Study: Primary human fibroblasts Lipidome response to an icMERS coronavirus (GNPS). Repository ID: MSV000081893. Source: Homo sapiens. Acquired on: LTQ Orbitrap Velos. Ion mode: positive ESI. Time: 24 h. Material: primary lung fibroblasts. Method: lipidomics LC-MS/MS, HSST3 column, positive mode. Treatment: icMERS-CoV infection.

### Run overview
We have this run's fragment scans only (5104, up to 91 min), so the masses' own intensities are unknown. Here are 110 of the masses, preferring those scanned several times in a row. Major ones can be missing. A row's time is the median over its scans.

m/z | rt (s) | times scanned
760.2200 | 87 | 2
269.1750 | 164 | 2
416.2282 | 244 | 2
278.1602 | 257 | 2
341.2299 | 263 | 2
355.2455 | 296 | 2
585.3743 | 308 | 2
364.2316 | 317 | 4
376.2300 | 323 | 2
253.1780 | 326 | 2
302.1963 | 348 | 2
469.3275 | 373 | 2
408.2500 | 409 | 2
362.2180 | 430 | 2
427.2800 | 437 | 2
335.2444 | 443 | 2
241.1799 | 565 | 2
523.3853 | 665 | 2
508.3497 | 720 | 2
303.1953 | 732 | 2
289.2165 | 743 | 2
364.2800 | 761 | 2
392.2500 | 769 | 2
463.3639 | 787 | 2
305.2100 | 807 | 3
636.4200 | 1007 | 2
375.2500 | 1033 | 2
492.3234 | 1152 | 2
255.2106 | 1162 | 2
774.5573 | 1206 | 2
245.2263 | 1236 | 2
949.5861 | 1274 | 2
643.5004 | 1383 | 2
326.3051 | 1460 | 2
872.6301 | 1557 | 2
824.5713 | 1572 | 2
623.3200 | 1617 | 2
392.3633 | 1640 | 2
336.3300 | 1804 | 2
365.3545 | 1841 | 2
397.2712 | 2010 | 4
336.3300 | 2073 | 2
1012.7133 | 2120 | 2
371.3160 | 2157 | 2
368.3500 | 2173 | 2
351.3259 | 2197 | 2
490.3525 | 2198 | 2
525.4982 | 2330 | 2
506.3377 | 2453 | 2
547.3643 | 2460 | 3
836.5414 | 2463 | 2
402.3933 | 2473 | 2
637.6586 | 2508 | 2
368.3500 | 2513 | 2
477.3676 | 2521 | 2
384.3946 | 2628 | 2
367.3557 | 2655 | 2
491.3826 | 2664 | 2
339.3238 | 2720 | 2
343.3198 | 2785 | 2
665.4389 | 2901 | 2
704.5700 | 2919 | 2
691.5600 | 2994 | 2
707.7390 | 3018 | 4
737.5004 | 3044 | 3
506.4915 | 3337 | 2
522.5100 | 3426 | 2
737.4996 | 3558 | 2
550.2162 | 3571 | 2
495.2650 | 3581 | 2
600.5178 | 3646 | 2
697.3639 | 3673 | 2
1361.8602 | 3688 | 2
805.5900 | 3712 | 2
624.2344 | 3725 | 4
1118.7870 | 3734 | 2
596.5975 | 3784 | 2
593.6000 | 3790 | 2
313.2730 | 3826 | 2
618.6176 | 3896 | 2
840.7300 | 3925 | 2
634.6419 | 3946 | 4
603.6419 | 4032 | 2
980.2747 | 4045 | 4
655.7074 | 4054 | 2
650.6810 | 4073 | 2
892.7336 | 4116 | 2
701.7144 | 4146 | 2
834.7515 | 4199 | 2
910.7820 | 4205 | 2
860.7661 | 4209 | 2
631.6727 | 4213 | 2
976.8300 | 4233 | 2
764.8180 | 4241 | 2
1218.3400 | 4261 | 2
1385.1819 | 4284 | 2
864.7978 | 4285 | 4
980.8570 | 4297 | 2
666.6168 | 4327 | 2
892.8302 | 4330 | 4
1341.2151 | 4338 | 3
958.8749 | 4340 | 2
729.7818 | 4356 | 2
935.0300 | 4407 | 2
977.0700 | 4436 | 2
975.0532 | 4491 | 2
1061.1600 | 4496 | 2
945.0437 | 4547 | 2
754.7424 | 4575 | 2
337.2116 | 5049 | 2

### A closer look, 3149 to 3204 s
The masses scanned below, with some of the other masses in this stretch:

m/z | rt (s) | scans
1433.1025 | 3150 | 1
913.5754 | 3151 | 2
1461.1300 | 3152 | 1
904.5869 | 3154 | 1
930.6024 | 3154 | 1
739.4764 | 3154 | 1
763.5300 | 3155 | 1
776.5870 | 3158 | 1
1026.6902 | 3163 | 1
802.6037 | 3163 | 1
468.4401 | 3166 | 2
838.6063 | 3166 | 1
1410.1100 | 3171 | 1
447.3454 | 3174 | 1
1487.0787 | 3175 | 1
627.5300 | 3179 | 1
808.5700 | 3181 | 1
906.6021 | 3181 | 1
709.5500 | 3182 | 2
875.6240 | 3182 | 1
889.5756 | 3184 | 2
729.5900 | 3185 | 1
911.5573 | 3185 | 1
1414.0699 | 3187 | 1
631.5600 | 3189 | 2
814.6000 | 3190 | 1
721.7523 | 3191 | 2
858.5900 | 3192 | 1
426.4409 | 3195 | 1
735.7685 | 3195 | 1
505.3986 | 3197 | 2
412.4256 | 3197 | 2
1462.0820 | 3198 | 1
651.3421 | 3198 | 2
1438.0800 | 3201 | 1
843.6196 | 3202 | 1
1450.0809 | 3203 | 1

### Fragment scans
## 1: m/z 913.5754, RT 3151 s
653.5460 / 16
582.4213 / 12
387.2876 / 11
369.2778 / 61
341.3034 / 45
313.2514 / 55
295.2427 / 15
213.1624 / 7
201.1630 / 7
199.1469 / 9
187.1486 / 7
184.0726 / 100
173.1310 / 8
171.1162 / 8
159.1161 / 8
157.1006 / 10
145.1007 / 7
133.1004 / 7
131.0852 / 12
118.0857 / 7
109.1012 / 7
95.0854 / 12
By mass alone: 157.1006 C12H13+, 145.1007 C11H13+, 131.0852 C10H11+, 118.0857 C5H12NO2+, 109.1012 C8H13+, 95.0854 C7H11+.

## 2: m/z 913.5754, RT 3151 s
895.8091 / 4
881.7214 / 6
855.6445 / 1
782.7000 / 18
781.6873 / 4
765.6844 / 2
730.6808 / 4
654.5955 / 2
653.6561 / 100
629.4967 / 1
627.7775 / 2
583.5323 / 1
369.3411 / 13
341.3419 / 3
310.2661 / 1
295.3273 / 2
Ion C49H86O13P+, likely [M+H]+ of C49H85O13P; structure open. Class: Glycerophospholipids. A better scan would help confirm this.

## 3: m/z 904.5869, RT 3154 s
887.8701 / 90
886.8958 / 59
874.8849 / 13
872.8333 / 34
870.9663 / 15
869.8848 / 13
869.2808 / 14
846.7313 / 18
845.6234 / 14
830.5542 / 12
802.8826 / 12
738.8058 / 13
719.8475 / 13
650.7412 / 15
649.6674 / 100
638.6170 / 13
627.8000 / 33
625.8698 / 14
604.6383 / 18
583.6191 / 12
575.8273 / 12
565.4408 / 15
Tentative composition C47H87NO13P+. Some main peaks are unassigned, so the spectrum may be mixed.

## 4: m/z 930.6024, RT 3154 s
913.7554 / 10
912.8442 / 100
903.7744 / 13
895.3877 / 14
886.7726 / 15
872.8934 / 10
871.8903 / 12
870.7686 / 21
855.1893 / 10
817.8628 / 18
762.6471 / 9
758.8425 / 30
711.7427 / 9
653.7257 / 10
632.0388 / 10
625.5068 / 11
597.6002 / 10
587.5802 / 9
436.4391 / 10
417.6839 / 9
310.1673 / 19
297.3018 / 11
Tentative composition C49H89NO13P+. Another ion of the same compound would help confirm this. Some main peaks are unassigned, so the spectrum may be mixed.

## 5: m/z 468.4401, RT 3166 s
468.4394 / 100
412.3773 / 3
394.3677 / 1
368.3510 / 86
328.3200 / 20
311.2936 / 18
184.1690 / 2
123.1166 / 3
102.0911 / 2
Tentative composition C29H58NO3+.
Peaks:
  311.2936 = C20H39O2+
  328.3200 = C20H42NO2+
  368.3510 = C23H46NO2+
  468.4394 = C29H58NO3+ precursor
Candidates for C29H57NO3 [M+H]+, with the chance of each:
  CCCCCCCCCCCCCCCCCC(=O)OCCN1C(C)(C)CC(O)CC1(C)C (0.40)
  none of these (0.60)

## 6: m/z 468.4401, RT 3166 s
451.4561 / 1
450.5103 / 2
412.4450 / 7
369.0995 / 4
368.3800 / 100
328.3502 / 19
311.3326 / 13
The ion is C29H58NO3+. A better scan would help confirm this. Some main peaks are unassigned, so the spectrum may be mixed.

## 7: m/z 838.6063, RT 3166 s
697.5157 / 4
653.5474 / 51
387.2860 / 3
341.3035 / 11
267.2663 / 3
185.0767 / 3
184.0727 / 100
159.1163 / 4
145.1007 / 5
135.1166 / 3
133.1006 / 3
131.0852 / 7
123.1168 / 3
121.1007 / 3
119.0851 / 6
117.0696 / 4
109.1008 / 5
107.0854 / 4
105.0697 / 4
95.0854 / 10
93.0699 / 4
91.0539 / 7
By mass alone: 131.0852 C10H11+, 119.0851 C9H11+, 109.1008 C8H13+, 95.0854 C7H11+, 91.0539 C7H7+.

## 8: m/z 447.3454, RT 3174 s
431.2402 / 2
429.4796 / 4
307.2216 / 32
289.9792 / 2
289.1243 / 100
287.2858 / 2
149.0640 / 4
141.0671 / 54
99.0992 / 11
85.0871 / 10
Tentative composition C28H47O4+. Some main peaks are unassigned, so the spectrum may be mixed.

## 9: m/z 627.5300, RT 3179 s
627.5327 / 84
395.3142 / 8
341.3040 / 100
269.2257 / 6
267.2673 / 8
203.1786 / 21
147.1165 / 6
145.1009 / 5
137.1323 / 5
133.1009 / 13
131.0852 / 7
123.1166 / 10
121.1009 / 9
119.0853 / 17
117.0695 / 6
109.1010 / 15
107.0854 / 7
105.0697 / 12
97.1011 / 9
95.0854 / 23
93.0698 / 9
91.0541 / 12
Tentative composition C41H71O4+.
Peaks:
  91.0541 = C7H7+
  93.0698 = C7H9+
  95.0854 = C7H11+
  97.1011 = C7H13+
  105.0697 = C8H9+
  107.0854 = C8H11+
  109.1010 = C8H13+
  117.0695 = C9H9+
  119.0853 = C9H11+
  121.1009 = C9H13+
  123.1166 = C9H15+
  131.0852 = C10H11+
  133.1009 = C10H13+
  137.1323 = C10H17+
  145.1009 = C11H13+
  147.1165 = C11H15+
  203.1786 = C15H23+
  267.2673 = C18H35O+
  269.2257 = C20H29+
  341.3040 = C21H41O3+
  395.3142 = C24H43O4+
  627.5327 = C41H71O4+ precursor

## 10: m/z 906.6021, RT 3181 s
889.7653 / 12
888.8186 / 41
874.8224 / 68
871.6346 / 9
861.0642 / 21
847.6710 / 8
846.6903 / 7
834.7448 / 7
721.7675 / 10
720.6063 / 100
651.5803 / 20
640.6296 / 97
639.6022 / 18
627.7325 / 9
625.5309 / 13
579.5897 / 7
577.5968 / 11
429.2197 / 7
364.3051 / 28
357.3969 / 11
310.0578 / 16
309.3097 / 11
Tentative composition C47H89NO13P+. Another ion of the same compound would help confirm this.
Peaks:
  364.3051 = C19H42NO5+
  579.5897 = C42H75+
  625.5309 = C38H74O4P+
  651.5803 = C41H80O3P+

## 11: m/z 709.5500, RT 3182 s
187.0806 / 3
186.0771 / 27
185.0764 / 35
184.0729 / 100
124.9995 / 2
A weak lead: PC 29:0, C37H74NO8P, [M+NH4]+. A better scan would help confirm this.
Peaks:
  184.0729 = C5H15NO4P+
  186.0771 = C8H12NO4+

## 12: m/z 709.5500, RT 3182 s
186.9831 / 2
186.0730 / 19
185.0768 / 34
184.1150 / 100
Tentative composition C37H78N2O8P+. A better scan would help confirm this. Some main peaks are unassigned, so the spectrum may be mixed.

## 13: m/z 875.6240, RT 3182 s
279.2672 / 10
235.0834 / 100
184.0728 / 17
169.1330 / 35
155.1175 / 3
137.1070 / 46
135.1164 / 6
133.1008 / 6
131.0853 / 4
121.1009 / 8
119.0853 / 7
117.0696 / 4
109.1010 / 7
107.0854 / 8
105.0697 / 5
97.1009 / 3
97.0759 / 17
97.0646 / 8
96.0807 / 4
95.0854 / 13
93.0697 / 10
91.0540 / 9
By mass alone: 137.1070 C8H13N2+, 135.1164 C10H15+, 133.1008 C10H13+, 121.1009 C9H13+, 119.0853 C9H11+, 109.1010 C8H13+, 107.0854 C8H11+, 105.0697 C8H9+, 97.0759 C5H9N2+, 95.0854 C7H11+, 93.0697 C7H9+, 91.0540 C7H7+.

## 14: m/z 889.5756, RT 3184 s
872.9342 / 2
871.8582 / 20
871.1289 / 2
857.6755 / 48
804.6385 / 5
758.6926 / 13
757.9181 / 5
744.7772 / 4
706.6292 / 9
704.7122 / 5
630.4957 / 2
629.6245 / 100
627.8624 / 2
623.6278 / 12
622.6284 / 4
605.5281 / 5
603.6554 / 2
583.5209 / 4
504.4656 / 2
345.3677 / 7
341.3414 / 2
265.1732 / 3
Likely the lipid PI 38:3 (C47H85O13P, [M+H]+). A better scan would help confirm this.
Peaks:
  583.5209 = C36H72O3P+
  605.5281 = C35H74O5P+
  629.6245 = C43H81O2+

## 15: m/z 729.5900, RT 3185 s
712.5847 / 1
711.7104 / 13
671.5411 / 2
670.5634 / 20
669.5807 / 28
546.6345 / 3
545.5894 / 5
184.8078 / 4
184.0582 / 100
Tentative composition C41H82N2O6P+. A better scan would help confirm this. Some main peaks are unassigned, so the spectrum may be mixed.

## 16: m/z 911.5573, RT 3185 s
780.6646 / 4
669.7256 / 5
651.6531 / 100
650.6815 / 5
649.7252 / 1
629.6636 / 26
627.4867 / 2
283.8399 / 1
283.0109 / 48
Appears at about the same time as scan 14, and the two masses fit one molecule, C47H85O13P, as [M+H]+ there and [M+Na]+ here. So this ion is probably C47H85NaO13P+.

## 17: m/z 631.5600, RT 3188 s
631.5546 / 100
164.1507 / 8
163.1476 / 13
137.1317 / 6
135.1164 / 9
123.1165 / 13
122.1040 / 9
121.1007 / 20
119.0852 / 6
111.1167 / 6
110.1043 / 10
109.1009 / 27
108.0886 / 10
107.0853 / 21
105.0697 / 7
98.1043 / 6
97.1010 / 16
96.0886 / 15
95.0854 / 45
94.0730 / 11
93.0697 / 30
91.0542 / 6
Ranked ion formulas (unconfirmed): C36H75N2O6+, score 0.78. Assuming C36H75N2O6+: fragments: 163.1476 C12H19+, 137.1317 C10H17+, 135.1164 C10H15+, 123.1165 C9H15+, 121.1007 C9H13+, 119.0852 C9H11+, 111.1167 C8H15+, 109.1009 C8H13+, 107.0853 C8H11+, 105.0697 C8H9+, 97.1010 C7H13+, 95.0854 C7H11+, 93.0697 C7H9+, 91.0542 C7H7+.

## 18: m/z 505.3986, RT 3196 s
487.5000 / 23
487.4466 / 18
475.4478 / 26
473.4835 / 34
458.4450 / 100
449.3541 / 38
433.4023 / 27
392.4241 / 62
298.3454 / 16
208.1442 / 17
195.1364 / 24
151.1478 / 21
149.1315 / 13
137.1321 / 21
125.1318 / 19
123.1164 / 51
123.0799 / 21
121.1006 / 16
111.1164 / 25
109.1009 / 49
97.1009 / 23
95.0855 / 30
By mass alone: 151.1478 C11H19+, 137.1321 C10H17+, 125.1318 C9H17+, 123.1164 C9H15+, 121.1006 C9H13+, 111.1164 C8H15+, 109.1009 C8H13+, 97.1009 C7H13+, 95.0855 C7H11+.

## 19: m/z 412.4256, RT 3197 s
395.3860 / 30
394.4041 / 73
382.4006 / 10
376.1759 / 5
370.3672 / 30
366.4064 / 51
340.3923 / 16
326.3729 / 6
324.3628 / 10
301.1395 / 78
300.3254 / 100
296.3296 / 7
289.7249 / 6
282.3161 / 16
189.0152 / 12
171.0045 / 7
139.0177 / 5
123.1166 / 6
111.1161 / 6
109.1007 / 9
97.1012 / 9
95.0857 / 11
Tentative composition C25H54N3O+. A better scan would help confirm this.

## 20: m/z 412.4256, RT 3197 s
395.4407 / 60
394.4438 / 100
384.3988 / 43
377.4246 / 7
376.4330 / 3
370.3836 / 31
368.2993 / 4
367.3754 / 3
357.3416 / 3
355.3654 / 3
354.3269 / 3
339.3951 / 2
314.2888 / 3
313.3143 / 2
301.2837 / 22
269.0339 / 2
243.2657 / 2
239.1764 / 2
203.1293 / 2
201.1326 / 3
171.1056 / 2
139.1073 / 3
Tentative composition C25H54N3O+. A better scan would help confirm this. Some main peaks are unassigned, so the spectrum may be mixed.

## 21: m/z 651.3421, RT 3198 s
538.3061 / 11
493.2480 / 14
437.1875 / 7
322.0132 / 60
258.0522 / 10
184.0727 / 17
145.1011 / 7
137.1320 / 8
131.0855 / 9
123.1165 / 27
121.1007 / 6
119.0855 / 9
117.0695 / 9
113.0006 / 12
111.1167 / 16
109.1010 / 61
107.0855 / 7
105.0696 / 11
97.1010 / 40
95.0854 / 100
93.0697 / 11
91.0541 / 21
By mass alone: 145.1011 C11H13+, 137.1320 C10H17+, 131.0855 C10H11+, 123.1165 C9H15+, 121.1007 C9H13+, 119.0855 C9H11+, 117.0695 C9H9+, 111.1167 C8H15+, 109.1010 C8H13+, 107.0855 C8H11+, 105.0696 C8H9+, 97.1010 C7H13+, 95.0854 C7H11+, 93.0697 C7H9+, 91.0541 C7H7+.

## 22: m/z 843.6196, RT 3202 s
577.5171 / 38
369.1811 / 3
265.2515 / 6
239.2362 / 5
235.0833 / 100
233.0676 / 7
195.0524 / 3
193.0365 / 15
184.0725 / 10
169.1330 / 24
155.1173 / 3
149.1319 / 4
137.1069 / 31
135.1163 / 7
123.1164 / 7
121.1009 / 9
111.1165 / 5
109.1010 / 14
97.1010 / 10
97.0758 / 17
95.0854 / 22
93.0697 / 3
By mass alone: 137.1069 C8H13N2+, 135.1163 C10H15+, 123.1164 C9H15+, 121.1009 C9H13+, 109.1010 C8H13+, 97.1010 C7H13+, 97.0758 C5H9N2+, 95.0854 C7H11+.

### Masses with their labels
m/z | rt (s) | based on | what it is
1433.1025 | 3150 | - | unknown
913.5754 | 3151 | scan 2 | probably C49H85O13P [M+H]+
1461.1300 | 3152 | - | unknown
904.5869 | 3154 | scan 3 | tentatively C47H87NO13P+ (the spectrum may be mixed)
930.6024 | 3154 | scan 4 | tentatively C49H89NO13P+ (the spectrum may be mixed)
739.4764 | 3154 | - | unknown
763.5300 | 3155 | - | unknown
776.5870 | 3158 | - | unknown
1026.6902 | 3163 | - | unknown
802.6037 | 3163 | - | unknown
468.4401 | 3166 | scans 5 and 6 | tentatively C29H58NO3+
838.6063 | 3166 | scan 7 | unknown
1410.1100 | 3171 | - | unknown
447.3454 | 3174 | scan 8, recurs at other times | tentatively C28H47O4+ (the spectrum may be mixed) (perhaps background, or a peak's tail)
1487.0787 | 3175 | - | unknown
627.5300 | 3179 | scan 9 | tentatively C41H71O4+
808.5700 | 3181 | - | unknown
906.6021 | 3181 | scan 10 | tentatively C47H89NO13P+
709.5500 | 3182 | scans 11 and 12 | tentatively PC 29:0, C37H74NO8P [M+NH4]+
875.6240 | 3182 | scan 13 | unknown
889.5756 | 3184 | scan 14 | likely PI 38:3, C47H85O13P [M+H]+
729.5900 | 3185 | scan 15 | tentatively C41H82N2O6P+ (the spectrum may be mixed)
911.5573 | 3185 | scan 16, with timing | probably [M+Na]+ of the molecule that gives 889.5756 (likely PI 38:3)
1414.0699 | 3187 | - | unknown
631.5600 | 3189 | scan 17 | unknown
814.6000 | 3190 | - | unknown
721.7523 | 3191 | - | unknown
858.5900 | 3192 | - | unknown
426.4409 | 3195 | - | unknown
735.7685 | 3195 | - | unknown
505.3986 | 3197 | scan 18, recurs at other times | unknown (perhaps background, or a peak's tail)
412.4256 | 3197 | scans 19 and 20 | tentatively C25H54N3O+
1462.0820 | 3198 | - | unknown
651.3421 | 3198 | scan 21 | unknown
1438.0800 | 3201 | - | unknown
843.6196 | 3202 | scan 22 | unknown
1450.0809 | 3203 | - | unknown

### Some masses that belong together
- At 3184 s, 2 masses probably come from one molecule, likely PI 38:3 (C47H85O13P): 889.5756 [M+H]+ and 911.5573 [M+Na]+.